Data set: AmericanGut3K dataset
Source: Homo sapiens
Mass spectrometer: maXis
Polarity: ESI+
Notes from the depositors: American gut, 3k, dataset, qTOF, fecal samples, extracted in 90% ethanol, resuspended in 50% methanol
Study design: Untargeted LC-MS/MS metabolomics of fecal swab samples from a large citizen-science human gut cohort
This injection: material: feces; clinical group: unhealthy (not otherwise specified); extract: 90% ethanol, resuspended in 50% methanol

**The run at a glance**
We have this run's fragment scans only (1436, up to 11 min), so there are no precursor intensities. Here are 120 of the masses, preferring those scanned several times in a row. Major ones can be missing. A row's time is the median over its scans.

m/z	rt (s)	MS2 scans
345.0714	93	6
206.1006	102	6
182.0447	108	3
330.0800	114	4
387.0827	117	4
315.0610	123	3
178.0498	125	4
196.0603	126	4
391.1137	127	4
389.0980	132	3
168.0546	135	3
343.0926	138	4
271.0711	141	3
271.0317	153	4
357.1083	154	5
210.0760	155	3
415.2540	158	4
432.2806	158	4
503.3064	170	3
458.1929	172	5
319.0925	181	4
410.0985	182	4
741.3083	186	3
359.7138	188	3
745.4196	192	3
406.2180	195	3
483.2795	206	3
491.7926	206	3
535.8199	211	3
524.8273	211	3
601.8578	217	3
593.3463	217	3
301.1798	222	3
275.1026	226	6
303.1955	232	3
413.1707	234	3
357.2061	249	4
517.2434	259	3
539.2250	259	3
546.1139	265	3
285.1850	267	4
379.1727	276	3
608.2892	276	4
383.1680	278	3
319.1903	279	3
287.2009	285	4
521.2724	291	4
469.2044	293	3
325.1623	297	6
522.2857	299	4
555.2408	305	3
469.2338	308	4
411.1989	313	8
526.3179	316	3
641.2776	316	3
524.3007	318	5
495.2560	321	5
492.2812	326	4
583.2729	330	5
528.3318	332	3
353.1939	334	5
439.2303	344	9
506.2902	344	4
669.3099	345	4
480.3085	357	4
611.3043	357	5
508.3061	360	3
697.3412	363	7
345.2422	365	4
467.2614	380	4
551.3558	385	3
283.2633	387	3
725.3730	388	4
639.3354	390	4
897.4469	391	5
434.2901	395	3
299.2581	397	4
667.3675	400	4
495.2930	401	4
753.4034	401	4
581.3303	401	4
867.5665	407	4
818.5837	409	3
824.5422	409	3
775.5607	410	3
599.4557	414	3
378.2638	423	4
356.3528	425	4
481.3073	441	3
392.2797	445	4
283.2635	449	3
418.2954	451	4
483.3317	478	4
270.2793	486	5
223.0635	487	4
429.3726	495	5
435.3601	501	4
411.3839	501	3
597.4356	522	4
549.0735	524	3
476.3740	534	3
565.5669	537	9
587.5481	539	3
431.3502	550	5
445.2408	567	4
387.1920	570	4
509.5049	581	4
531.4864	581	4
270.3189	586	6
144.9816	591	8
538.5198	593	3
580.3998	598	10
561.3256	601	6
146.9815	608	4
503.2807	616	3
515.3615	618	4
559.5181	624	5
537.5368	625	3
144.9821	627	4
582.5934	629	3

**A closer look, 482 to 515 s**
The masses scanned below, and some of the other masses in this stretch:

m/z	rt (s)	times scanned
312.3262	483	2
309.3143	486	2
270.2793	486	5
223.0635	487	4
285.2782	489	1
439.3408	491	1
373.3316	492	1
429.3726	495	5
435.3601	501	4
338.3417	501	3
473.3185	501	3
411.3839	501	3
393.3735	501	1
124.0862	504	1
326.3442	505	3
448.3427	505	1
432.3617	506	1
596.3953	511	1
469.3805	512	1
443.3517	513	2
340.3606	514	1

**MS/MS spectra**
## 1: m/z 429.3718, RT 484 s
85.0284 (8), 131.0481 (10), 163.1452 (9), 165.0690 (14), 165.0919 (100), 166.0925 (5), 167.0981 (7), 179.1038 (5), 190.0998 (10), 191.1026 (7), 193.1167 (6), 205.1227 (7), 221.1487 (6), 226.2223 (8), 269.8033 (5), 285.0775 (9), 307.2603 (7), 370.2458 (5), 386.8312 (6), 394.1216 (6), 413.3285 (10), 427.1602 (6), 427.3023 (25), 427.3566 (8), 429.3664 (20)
The ion is C29H49O2+.

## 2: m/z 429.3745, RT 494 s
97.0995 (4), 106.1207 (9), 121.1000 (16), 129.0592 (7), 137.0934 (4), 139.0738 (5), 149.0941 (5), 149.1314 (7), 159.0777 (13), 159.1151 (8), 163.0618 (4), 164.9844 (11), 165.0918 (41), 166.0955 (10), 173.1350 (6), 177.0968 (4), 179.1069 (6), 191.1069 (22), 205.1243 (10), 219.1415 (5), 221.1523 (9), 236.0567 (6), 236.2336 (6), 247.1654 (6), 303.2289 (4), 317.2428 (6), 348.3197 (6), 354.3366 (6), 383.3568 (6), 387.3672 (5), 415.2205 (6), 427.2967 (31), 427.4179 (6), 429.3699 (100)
The ion is C29H49O2+. A better scan would help confirm this.

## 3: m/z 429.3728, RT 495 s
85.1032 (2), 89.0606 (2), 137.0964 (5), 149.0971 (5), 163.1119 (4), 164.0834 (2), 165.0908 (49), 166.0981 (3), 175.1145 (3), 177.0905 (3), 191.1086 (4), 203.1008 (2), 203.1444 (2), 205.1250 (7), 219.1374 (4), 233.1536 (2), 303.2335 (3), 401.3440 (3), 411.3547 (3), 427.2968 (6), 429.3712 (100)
The ion is C29H49O2+. (p = 0.98).
Peak assignments: 137.0964: C9H13O+ | 163.1119: C11H15O+ | 165.0908: C10H13O2+ | 177.0905: C11H13O2+ | 219.1374: C14H19O2+ | 233.1536: C15H21O2+ (loss of C14H28) | 429.3712: precursor

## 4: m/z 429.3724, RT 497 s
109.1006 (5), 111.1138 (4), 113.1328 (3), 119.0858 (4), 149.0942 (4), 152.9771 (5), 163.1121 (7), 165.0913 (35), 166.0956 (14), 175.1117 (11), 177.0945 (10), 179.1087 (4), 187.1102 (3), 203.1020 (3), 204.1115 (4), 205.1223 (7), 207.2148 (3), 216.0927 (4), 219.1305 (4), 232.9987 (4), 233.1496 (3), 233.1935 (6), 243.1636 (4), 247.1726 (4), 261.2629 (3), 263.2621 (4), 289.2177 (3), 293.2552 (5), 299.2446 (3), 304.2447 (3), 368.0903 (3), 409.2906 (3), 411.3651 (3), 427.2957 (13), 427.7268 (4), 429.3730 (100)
The ion is C29H49O2+.

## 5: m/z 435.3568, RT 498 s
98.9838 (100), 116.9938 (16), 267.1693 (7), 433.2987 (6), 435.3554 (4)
[M+H]+ of C24H51O4P; a weak lead is Tris(2-ethylhexyl)phosphate, CCCCC(CC)COP(=O)(OCC(CC)CCCC)OCC(CC)CCCC or something close to it. A better scan would help confirm this. (p = 0.61).
Ranked candidates for C24H51O4P [M+H]+: Tris(2-ethylhexyl)phosphate, CCCCC(CC)COP(=O)(OCC(CC)CCCC)OCC(CC)CCCC 0.46 | didodecyl hydrogen phosphate, CCCCCCCCCCCCOP(=O)(O)OCCCCCCCCCCCC 0.04 | other 0.50
Peak assignments: 98.9838: H4O4P+ | 435.3554: precursor

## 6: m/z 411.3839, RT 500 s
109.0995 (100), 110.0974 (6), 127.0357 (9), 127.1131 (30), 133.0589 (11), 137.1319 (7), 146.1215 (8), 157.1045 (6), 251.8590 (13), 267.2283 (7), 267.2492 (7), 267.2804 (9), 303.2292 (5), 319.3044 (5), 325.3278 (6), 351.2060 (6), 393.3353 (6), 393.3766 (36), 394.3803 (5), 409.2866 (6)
C26H51O3+; most likely C26H50O3 as [M+H]+. No structure assigned. Some main peaks are unassigned, so the spectrum may be mixed.

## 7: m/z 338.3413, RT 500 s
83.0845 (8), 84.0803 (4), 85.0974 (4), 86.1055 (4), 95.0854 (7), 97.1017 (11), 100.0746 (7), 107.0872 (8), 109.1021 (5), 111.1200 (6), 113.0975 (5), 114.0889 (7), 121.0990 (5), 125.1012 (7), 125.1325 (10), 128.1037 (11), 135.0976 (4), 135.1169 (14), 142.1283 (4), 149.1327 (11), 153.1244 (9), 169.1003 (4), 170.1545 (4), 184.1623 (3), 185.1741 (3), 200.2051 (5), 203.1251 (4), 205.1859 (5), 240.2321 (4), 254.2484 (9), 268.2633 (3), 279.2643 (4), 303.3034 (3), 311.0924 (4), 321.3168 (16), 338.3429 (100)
The ion is C22H44NO+.

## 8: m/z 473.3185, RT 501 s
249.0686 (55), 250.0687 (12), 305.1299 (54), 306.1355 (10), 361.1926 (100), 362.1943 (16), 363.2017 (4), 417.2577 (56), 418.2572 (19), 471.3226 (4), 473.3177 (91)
Comes out with scan 5, and the two masses fit one molecule, C24H51O4P, as [M+H]+ there and [M+K]+ here. From this scan alone: C29H46O3P+; most likely C29H45O3P as [M+H]+. No structure assigned.

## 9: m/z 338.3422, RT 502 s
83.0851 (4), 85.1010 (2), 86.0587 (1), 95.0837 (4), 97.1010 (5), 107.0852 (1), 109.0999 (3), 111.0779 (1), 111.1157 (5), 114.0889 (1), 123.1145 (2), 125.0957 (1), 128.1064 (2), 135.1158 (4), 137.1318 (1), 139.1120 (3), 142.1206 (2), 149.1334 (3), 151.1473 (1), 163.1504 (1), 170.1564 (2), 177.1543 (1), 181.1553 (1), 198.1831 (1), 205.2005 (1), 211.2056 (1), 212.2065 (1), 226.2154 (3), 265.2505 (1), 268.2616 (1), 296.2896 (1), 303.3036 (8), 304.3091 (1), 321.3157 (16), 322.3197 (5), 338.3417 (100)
C22H44NO+; most likely C22H43NO as [M+H]+. No structure assigned. (p = 0.95). Class: Fatty Acyls.
Peak assignments: 83.0851: C6H11+ | 85.1010: C6H13+ | 97.1010: C7H13+ | 107.0852: C8H11+ | 109.0999: C8H13+ | 111.1157: C8H15+ | 125.0957: C8H13O+ | 128.1064: C7H14NO+ | 135.1158: C10H15+ | 137.1318: C10H17+ | 139.1120: C9H15O+ (loss of C13H29N) | 151.1473: C11H19+ (loss of C11H25NO) | 211.2056: C14H27O+ (loss of C8H17N) | 226.2154: C14H28NO+ (loss of C8H16) | 265.2505: C18H33O+ (loss of C4H11N) | 268.2616: C17H34NO+ (loss of C5H10) | 303.3036: C22H39+ (loss of H2O + NH3) | 321.3157: C22H41O+ (loss of NH3) | 338.3417: precursor

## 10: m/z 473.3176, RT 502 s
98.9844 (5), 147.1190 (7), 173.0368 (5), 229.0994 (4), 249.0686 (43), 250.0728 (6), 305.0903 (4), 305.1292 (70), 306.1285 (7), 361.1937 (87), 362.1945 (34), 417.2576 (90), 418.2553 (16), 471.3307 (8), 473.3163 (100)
Appears at about the same time as scan 5, and together they fit one molecule, C24H51O4P, as [M+H]+ there and [M+K]+ here. Without that clue: C29H46O3P+; most likely C29H45O3P as [M+H]+. No structure assigned.

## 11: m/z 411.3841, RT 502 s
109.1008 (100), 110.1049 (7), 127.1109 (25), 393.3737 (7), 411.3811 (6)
The ion is C26H51O3+. (p = 1.00).
Peak assignments: 109.1008: C8H13+ | 127.1109: C8H15O+ | 393.3737: C26H49O2+ (loss of H2O) | 411.3811: precursor

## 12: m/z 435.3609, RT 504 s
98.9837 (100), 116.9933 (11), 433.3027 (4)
[M+H]+ of C24H51O4P; best candidate, uncertain: Tris(2-ethylhexyl)phosphate, CCCCC(CC)COP(=O)(OCC(CC)CCCC)OCC(CC)CCCC. (p = 0.66).
Ranked candidates for C24H51O4P [M+H]+: Tris(2-ethylhexyl)phosphate, CCCCC(CC)COP(=O)(OCC(CC)CCCC)OCC(CC)CCCC 0.66 | dodecyl dihexyl phosphate, CCCCCCCCCCCCOP(=O)(OCCCCCC)OCCCCCC 0.05 | other 0.29
Peak assignments: 98.9837: H4O4P+

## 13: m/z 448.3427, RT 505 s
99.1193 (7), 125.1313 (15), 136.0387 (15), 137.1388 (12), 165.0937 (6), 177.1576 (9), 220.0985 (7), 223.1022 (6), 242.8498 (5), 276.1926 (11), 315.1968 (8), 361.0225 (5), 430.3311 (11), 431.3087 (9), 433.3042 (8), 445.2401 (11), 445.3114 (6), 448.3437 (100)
The ion is C27H46NO4+.

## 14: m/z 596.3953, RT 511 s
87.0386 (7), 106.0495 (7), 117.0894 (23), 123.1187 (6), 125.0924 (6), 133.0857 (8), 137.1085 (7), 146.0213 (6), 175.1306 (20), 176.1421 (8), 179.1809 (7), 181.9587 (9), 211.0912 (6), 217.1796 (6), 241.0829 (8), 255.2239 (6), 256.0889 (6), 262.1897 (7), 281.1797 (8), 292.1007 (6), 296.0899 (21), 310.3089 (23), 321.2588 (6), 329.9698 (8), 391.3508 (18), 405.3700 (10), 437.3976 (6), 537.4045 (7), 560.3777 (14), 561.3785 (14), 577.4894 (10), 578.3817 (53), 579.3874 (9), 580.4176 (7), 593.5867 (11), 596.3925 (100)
Mass differences fit H2O to 578.3817. Small ions: 106.0495 C3H8NO3+.

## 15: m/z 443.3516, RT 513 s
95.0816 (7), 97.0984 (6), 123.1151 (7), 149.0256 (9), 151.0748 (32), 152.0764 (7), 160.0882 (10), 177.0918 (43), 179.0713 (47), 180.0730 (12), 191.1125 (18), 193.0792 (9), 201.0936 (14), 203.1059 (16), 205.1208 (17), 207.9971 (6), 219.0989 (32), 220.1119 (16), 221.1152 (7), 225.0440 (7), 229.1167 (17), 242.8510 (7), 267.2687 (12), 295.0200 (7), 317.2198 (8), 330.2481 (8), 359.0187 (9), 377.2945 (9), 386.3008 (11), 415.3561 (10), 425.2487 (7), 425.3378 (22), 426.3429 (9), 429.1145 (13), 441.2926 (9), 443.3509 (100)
The ion is C29H47O3+.

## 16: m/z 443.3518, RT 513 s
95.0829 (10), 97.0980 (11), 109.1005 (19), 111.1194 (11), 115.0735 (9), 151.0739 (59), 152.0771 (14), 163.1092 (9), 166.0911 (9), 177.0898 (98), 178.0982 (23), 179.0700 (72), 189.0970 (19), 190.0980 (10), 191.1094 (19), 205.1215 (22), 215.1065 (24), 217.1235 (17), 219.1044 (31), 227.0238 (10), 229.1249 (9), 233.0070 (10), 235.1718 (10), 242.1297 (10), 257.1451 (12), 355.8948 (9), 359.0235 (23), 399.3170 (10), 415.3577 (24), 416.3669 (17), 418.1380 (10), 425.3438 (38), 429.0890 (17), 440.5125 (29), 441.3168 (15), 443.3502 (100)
The ion is C29H47O3+.

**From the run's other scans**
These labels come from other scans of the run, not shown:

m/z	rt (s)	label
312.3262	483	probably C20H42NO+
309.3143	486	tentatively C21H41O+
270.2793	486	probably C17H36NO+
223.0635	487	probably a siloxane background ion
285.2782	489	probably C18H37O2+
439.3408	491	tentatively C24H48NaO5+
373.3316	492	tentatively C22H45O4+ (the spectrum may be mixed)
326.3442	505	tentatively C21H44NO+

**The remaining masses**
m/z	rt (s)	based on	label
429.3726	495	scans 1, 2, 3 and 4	probably C29H49O2+
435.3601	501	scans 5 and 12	tentatively Tris(2-ethylhexyl)phosphate or an isomer, C24H51O4P [M+H]+, usually a lab contaminant
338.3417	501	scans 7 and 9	probably C22H43NO [M+H]+
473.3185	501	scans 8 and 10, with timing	probably C29H45O3P [M+H]+, though it may just be [M+K]+ of the molecule that gives 435.3601 (tentatively Tris(2-ethylhexyl)phosphate or an isomer), usually a lab contaminant
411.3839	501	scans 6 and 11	probably C26H50O3 [M+H]+ (the spectrum may be mixed)
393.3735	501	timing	probably [M+H-H2O]+ of the molecule that gives 411.3839 (C26H50O3)
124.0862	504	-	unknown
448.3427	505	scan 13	probably C27H46NO4+
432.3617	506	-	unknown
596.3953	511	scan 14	unknown
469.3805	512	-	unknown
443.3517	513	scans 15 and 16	probably C29H47O3+
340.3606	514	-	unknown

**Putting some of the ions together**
- At 501 s, 2 masses probably come from one molecule, C26H50O3: 411.3839 [M+H]+ and 393.3735 [M+H-H2O]+.